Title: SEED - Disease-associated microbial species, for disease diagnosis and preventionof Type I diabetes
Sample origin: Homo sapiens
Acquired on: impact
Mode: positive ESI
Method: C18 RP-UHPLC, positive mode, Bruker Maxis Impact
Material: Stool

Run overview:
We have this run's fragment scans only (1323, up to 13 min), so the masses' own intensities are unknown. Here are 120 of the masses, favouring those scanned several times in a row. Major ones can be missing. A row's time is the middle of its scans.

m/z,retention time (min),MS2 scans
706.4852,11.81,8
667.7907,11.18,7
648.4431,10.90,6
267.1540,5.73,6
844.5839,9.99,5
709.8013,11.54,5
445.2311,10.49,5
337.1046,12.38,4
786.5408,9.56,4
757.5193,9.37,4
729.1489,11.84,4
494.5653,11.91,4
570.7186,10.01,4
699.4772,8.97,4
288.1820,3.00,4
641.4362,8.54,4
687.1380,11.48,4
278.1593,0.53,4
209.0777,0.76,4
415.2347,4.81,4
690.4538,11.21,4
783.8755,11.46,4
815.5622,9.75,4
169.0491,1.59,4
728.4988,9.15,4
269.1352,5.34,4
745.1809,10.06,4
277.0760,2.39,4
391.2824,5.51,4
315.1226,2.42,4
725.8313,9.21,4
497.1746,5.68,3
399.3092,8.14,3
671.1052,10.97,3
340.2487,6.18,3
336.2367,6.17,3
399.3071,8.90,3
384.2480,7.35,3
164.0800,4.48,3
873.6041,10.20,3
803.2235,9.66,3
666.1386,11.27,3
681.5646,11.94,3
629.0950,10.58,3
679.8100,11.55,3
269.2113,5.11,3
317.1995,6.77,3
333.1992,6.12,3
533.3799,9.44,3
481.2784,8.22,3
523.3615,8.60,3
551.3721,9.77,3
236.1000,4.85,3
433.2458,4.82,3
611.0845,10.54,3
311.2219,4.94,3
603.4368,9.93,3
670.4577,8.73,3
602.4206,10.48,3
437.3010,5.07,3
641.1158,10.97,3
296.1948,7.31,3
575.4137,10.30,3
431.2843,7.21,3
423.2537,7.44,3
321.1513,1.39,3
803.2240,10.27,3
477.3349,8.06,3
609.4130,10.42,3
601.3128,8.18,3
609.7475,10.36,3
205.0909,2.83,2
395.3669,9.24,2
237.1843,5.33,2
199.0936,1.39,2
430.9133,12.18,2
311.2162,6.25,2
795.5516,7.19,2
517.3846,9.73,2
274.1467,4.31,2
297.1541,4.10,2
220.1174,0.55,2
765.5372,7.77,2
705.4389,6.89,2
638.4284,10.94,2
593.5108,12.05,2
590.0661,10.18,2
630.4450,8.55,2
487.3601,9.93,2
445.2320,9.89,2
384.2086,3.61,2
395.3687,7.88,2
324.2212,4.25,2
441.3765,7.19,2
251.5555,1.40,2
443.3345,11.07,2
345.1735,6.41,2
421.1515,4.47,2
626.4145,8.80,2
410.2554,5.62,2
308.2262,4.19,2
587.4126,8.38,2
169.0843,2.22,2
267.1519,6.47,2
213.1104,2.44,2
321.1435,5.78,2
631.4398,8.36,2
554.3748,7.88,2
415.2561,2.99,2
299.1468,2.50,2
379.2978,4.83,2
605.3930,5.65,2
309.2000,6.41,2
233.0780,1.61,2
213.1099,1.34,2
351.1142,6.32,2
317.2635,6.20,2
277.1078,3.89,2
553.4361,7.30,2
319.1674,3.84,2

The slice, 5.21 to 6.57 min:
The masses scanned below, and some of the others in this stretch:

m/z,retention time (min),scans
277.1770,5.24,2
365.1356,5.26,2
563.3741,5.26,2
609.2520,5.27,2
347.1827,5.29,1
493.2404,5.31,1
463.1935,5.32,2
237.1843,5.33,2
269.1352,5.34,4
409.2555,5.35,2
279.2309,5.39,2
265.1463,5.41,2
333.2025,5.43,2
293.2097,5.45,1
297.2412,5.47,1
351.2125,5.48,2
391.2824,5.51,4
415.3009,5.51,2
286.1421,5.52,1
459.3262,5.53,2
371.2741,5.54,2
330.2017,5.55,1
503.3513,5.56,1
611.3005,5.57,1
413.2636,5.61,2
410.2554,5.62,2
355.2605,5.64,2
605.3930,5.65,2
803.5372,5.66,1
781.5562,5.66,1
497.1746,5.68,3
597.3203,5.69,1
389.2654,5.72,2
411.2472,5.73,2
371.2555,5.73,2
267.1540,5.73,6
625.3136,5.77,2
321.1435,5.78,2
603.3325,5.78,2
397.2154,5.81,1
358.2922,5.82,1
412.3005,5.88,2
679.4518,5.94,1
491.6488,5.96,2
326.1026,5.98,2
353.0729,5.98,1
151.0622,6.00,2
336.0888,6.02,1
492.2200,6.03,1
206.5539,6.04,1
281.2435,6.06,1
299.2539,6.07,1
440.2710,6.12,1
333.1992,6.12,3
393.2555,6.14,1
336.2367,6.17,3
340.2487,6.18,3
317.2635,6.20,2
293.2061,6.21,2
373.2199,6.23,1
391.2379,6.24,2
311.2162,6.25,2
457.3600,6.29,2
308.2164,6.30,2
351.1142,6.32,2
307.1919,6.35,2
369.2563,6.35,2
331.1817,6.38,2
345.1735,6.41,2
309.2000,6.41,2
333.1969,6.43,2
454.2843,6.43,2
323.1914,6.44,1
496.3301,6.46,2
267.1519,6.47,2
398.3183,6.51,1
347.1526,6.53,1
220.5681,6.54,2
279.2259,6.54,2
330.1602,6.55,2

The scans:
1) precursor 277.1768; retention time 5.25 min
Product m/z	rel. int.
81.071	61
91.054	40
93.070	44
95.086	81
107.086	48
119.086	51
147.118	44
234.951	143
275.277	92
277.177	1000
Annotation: Ion formula C17H25O3+; adduct and structure open. This scan alone may not settle the call.

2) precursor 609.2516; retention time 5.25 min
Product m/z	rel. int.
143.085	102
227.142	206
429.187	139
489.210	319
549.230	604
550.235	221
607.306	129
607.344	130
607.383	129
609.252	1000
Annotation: Ion C28H42NaO13+, likely [M+Na]+ of C28H42O13; structure open. This scan alone may not settle the call.
Peak formulas, by exact mass:
143.085 = C11H11+
429.187 = C22H30NaO7+
549.230 = C26H38NaO11+
609.252 = precursor

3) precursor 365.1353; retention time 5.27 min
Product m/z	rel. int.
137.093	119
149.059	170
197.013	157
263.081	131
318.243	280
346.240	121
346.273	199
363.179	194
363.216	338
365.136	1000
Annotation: Tentative composition C20H22NaO5+. This ion alone may not settle the call.

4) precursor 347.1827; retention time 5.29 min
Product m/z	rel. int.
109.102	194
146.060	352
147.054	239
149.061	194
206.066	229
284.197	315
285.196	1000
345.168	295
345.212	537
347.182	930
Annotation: Tentative composition C20H27O5+. This scan alone may not settle the call.

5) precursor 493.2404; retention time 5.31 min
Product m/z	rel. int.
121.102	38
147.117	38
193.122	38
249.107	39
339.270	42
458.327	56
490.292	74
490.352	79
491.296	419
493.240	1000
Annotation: Tentative composition C24H38NaO9+. This scan alone may not settle the call.

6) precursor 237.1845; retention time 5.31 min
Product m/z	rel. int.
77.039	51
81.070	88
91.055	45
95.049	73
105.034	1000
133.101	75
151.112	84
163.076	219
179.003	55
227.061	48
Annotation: Ion C15H25O2+, likely [M+H]+ of C15H24O2; structure open. This scan alone may not settle the call.
Peak formulas, by exact mass:
77.039 = C6H5+
81.070 = C6H9+
91.055 = C7H7+
95.049 = C6H7O+
105.034 = C7H5O+
133.101 = C10H13+
151.112 = C10H15O+

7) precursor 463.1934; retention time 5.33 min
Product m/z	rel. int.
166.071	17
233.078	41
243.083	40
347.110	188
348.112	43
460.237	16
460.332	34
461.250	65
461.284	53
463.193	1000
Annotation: Ion C22H32NaO9+, likely [M+Na]+ of C22H32O9; structure open. This scan alone may not settle the call.
Peak formulas, by exact mass:
347.110 = C16H20NaO7+
463.193 = precursor

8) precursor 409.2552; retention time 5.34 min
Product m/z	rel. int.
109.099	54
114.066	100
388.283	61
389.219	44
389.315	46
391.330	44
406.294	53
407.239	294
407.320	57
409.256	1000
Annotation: No confident formula. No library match.

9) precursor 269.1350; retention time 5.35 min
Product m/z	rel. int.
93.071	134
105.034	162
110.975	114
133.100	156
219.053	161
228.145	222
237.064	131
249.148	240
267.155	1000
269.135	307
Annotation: By mass alone: 93.071 C7H9+. No confident formula. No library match.

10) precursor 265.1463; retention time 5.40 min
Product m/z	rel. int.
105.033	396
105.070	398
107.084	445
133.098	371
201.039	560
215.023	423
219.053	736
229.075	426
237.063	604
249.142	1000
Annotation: No confident formula. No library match.

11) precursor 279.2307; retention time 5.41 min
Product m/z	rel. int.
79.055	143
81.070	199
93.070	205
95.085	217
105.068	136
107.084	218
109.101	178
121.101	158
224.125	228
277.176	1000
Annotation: Ion formula C18H31O2+; adduct and structure open. This scan alone may not settle the call.
Peak formulas, by exact mass:
79.055 = C6H7+
81.070 = C6H9+
93.070 = C7H9+
95.085 = C7H11+
105.068 = C8H9+
107.084 = C8H11+
109.101 = C8H13+
121.101 = C9H13+

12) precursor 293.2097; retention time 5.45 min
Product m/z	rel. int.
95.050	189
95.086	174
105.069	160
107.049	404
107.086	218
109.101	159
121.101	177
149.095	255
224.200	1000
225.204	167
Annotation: Ion formula C18H29O3+; adduct and structure open. This scan alone may not settle the call.
Peak formulas, by exact mass:
95.050 = C6H7O+
95.086 = C7H11+
105.069 = C8H9+
107.049 = C7H7O+
107.086 = C8H11+
109.101 = C8H13+
121.101 = C9H13+
149.095 = C10H13O+

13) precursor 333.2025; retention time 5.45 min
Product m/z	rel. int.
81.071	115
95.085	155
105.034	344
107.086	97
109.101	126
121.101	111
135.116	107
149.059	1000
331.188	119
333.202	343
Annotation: Tentative composition C20H29O4+. This scan alone may not settle the call.
Peak formulas, by exact mass:
81.071 = C6H9+
95.085 = C7H11+
105.034 = C7H5O+
107.086 = C8H11+
109.101 = C8H13+
121.101 = C9H13+
135.116 = C10H15+
149.059 = C9H9O2+
333.202 = precursor

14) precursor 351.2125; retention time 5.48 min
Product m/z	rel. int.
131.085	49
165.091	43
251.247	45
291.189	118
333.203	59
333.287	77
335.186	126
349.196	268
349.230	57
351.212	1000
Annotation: Mass differences fit H2O to 333.203, C2H4O2 to 291.189. No confident formula. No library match.

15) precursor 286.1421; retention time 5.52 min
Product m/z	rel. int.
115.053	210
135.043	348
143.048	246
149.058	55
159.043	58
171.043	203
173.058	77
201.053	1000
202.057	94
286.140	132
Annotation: Level 3: C17H19NO3 | [M+H]+ | Piperine or isomer | O=C(C=CC=Cc1ccc2c(c1)OCO2)N1CCCCC1. Compound class: Alkaloids and derivatives.
Peak formulas, by exact mass:
115.053 = C9H7+
135.043 = C8H7O2+
143.048 = C10H7O+
159.043 = C10H7O2+
171.043 = C11H7O2+
173.058 = C11H9O2+
201.053 = C12H9O3+
286.140 = precursor

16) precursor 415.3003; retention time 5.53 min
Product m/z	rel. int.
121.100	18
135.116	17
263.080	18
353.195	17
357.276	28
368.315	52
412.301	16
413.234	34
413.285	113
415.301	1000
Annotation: No confident formula. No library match.

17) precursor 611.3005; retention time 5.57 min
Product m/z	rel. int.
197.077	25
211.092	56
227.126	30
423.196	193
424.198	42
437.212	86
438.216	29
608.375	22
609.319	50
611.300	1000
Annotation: Tentative composition C29H48NaO12+.
Peak formulas, by exact mass:
197.077 = C8H14NaO4+
211.092 = C9H16NaO4+
611.300 = precursor

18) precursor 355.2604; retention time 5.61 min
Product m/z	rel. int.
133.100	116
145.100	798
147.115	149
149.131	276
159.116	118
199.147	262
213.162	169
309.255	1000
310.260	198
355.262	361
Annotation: Ion formula C24H35O2+; adduct and structure open. Likely class: Steroids and steroid derivatives.
Peak formulas, by exact mass:
133.100 = C10H13+
145.100 = C11H13+
147.115 = C11H15+
149.131 = C11H17+
159.116 = C12H15+
199.147 = C15H19+
213.162 = C16H21+
309.255 = C23H33+
355.262 = precursor

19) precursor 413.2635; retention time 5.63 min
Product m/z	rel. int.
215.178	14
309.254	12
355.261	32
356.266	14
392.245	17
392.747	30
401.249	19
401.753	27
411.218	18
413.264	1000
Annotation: Ion formula C24H38NaO4+; adduct and structure open. This scan alone may not settle the call.

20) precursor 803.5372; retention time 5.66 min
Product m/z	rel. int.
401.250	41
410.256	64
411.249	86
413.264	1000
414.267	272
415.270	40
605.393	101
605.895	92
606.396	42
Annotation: Ion formula C48H76NaO8+; adduct and structure open. Likely class: Steroids and steroid derivatives.

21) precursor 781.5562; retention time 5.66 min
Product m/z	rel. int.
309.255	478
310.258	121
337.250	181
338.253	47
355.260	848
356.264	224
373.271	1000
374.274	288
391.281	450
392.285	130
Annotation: Ion formula C48H77O8+; adduct and structure open. Likely class: Steroids and steroid derivatives.
Peak formulas, by exact mass:
309.255 = C23H33+
337.250 = C24H33O+
355.260 = C24H35O2+
373.271 = C24H37O3+
391.281 = C24H39O4+

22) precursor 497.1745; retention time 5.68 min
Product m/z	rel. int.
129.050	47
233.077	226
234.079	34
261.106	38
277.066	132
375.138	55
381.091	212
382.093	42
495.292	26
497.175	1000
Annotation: Ion C25H30NaO9+, likely [M+Na]+ of C25H30O9; structure open. Likely class: Benzene and substituted derivatives.
Peak formulas, by exact mass:
129.050 = C4H10NaO3+
233.077 = C11H14NaO4+
261.106 = C13H18NaO4+
277.066 = C12H14NaO6+
375.138 = C18H24NaO7+
381.091 = C19H18NaO7+
497.175 = precursor

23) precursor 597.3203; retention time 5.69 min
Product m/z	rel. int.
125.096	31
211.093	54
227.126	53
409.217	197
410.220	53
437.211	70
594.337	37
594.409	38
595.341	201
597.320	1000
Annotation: Ion formula C29H50NaO11+; adduct and structure open. Likely class: Glycerolipids.
Peak formulas, by exact mass:
125.096 = C8H13O+
211.093 = C9H16NaO4+
437.211 = C21H34NaO8+
597.320 = precursor

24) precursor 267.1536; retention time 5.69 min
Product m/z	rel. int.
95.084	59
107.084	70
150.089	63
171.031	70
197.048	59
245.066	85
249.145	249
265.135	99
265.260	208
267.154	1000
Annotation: Tentative composition C13H24NaO4+. This scan alone may not settle the call.

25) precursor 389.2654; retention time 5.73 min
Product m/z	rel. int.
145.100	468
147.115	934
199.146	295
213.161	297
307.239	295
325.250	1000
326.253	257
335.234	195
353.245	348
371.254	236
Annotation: Ion formula C24H37O4+; adduct and structure open. Likely class: Steroids and steroid derivatives. This scan alone may not settle the call.
Peak formulas, by exact mass:
145.100 = C11H13+
147.115 = C11H15+
199.146 = C15H19+
213.161 = C16H21+
307.239 = C23H31+
325.250 = C23H33O+
335.234 = C24H31O+
353.245 = C24H33O2+
371.254 = C24H35O3+

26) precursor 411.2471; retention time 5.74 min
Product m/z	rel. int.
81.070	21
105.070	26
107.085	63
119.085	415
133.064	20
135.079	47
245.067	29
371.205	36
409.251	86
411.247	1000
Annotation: Ion C24H36NaO4+, likely [M+Na]+ of C24H36O4; structure open. Likely class: Steroids and steroid derivatives. This scan alone may not settle the call.
Structure candidates for C24H36O4 [M+Na]+, most likely first:
3,12-Diketocholanic acid, CC(CCC(=O)O)C1CCC2C3CCC4CC(=O)CCC4(C)C3CC(=O)C12C: 33%
3,7-Diketocholanic acid, CC(CCC(=O)O)C1CCC2C3C(=O)CC4CC(=O)CCC4(C)C3CCC12C: 4%
none of these: 63%
Peak formulas, by exact mass:
81.070 = C6H9+
105.070 = C8H9+
119.085 = C9H11+
411.247 = precursor

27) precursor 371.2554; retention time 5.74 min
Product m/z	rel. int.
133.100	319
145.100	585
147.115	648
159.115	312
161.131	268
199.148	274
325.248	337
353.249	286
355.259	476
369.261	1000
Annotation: Elutes with scan 26, and together they fit one molecule, C24H36O4, as [M+Na]+ there and [M+H-H2O]+ here. So this ion is probably C24H35O3+.
Structure candidates for C24H36O4 [M+H-H2O]+, most likely first:
3,12-Diketocholanic acid, CC(CCC(=O)O)C1CCC2C3CCC4CC(=O)CCC4(C)C3CC(=O)C12C: 34%
none of these: 66%
Peak formulas, by exact mass:
133.100 = C10H13+
145.100 = C11H13+
147.115 = C11H15+
161.131 = C12H17+
199.148 = C15H19+
325.248 = C23H33O+
353.249 = C24H33O2+

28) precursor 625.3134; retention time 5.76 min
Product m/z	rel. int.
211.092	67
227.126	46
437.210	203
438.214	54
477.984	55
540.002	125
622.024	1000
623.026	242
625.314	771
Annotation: Tentative composition C30H50NaO12+. This scan alone may not settle the call. Much of the strong signal is not assigned to this ion.

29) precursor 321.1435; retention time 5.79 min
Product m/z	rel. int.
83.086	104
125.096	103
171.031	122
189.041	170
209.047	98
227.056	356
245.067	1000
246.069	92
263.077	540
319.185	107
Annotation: By mass alone: 83.086 C6H11+. Ranked ion formulas (unconfirmed): C16H21N2O5+ 0.09. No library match.

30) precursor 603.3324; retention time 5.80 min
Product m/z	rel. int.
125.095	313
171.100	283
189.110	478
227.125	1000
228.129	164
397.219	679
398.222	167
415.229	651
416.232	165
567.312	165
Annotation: Tentative composition C30H51O12+.
Peak formulas, by exact mass:
125.095 = C8H13O+
171.100 = C9H15O3+
189.110 = C9H17O4+
227.125 = C12H19O4+
397.219 = C21H33O7+
415.229 = C21H35O8+
567.312 = C30H47O10+

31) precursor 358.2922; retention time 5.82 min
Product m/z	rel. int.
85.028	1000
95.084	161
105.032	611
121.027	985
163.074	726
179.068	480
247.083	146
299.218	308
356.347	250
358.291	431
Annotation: Ion formula C20H40NO4+; adduct and structure open.
Peak formulas, by exact mass:
85.028 = C4H5O2+
95.084 = C7H11+
105.032 = C7H5O+
121.027 = C7H5O2+
163.074 = C10H11O2+
299.218 = C17H31O4+
358.291 = precursor

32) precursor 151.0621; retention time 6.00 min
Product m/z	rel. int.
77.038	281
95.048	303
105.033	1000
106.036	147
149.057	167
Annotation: Ion C6H7N4O+, likely [M+H]+ of C6H6N4O; structure open. This scan alone may not settle the call.

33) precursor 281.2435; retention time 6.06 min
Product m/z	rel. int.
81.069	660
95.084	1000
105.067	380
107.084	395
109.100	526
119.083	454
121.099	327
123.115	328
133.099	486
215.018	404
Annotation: No confident formula. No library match.

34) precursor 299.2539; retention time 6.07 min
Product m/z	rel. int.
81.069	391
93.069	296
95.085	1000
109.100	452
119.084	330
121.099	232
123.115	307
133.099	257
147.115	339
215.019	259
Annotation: No confident formula. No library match.

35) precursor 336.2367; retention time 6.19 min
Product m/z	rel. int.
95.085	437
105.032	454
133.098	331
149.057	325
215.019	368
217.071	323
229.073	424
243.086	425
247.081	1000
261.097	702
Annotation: No confident formula. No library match.

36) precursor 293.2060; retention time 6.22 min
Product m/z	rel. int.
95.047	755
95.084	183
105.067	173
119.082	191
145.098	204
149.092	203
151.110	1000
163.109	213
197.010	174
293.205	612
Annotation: Ranked ion formulas (unconfirmed): C13H29N2O5+ 0.23. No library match.

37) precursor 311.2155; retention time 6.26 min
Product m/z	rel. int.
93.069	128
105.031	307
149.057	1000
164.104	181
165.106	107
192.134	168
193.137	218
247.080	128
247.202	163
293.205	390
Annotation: Mass differences fit H2O to 293.205. No confident formula. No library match.

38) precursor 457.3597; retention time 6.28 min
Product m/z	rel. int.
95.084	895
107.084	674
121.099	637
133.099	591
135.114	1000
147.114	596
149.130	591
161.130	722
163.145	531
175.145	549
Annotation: Ranked ion formulas (unconfirmed): C25H49N2O5+ 0.21. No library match.

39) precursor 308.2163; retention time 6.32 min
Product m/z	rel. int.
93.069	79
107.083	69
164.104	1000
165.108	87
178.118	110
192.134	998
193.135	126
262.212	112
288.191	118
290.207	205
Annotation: Mass differences fit H2O to 290.207, CH2O2 to 262.212. No confident formula. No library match.

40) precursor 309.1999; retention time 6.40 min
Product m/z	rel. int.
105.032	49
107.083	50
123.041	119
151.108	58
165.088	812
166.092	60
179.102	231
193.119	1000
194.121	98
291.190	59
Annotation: Ranked ion formulas (unconfirmed): C13H29N2O6+ 0.13. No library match.

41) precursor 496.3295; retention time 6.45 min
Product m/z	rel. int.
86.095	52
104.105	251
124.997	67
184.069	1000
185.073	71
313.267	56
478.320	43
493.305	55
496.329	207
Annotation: By mass alone: 104.105 C5H14NO+, 86.095 C5H12N+. No confident formula. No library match.

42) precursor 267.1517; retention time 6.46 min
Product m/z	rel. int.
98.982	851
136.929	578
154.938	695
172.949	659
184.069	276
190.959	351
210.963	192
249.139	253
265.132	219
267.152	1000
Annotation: Mass differences fit H2O to 249.139. No confident formula. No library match.

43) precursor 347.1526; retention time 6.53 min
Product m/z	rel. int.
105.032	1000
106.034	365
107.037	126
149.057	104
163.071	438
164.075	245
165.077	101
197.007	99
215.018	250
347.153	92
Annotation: Tentative composition C19H23O6+. The call may need more than this one scan. Much of the strong signal is not assigned to this ion.

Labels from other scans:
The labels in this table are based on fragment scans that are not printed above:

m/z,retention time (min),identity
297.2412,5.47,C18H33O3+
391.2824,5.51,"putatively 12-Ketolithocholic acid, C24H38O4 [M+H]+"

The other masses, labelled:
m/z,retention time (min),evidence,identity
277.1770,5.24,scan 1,probably C17H25O3+
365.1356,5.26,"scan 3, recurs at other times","tentatively C20H22NaO5+ (perhaps background, or a peak's tail)"
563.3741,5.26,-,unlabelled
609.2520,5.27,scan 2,probably C28H42O13 [M+Na]+
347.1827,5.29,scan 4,tentatively C20H27O5+
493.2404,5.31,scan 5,tentatively C24H38NaO9+
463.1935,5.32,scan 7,probably C22H32O9 [M+Na]+
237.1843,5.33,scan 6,probably C15H24O2 [M+H]+
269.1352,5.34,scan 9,unlabelled
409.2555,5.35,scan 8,unlabelled
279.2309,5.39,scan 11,probably C18H31O2+
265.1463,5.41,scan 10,unlabelled
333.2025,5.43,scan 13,tentatively C20H29O4+
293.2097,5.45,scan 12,probably C18H29O3+
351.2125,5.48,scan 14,unlabelled
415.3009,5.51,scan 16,unlabelled
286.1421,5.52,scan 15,"tentatively Piperine or an isomer, C17H19NO3 [M+H]+"
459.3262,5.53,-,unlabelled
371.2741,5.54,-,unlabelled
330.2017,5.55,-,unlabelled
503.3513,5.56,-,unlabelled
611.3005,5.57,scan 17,tentatively C29H48NaO12+
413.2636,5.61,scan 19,probably C24H38NaO4+
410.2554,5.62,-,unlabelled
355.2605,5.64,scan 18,C24H35O2+
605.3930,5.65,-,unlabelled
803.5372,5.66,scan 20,C48H76NaO8+
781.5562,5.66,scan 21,C48H77O8+
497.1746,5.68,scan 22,probably C25H30O9 [M+Na]+
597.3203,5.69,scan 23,C29H50NaO11+
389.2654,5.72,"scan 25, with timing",probably [M+H]+ of the molecule that gives 411.2472 (C24H36O4)
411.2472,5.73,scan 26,probably C24H36O4 [M+Na]+
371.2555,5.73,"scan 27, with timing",probably [M+H-H2O]+ of the molecule that gives 411.2472 (C24H36O4)
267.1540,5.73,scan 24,tentatively C13H24NaO4+
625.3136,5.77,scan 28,tentatively C30H50NaO12+ (the spectrum may be mixed)
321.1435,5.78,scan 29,unlabelled
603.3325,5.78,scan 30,tentatively C30H51O12+
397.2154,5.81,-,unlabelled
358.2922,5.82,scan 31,C20H40NO4+
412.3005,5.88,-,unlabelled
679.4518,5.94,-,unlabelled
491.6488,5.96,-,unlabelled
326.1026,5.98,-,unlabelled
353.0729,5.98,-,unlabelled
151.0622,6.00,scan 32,probably C6H6N4O [M+H]+
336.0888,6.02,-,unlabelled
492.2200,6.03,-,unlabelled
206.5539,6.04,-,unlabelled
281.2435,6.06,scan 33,unlabelled
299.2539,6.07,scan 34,unlabelled
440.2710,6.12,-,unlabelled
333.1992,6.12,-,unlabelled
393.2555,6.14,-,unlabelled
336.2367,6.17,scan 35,unlabelled
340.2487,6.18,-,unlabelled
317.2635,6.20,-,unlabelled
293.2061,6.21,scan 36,unlabelled
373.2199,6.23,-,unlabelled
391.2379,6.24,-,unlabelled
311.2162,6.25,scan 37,unlabelled
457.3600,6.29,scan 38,unlabelled
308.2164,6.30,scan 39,unlabelled
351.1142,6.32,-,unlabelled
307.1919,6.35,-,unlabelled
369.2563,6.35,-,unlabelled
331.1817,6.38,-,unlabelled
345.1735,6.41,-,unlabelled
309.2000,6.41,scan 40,unlabelled
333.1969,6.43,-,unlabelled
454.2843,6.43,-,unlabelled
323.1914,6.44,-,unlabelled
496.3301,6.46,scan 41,unlabelled
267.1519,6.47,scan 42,unlabelled
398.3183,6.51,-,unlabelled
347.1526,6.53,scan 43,tentatively C19H23O6+ (the spectrum may be mixed)
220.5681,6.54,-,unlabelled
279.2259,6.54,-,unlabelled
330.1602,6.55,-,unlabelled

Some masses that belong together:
- At 5.73 min, 3 masses probably come from one molecule, C24H36O4: 411.2472 [M+Na]+, 389.2654 [M+H]+ and 371.2555 [M+H-H2O]+.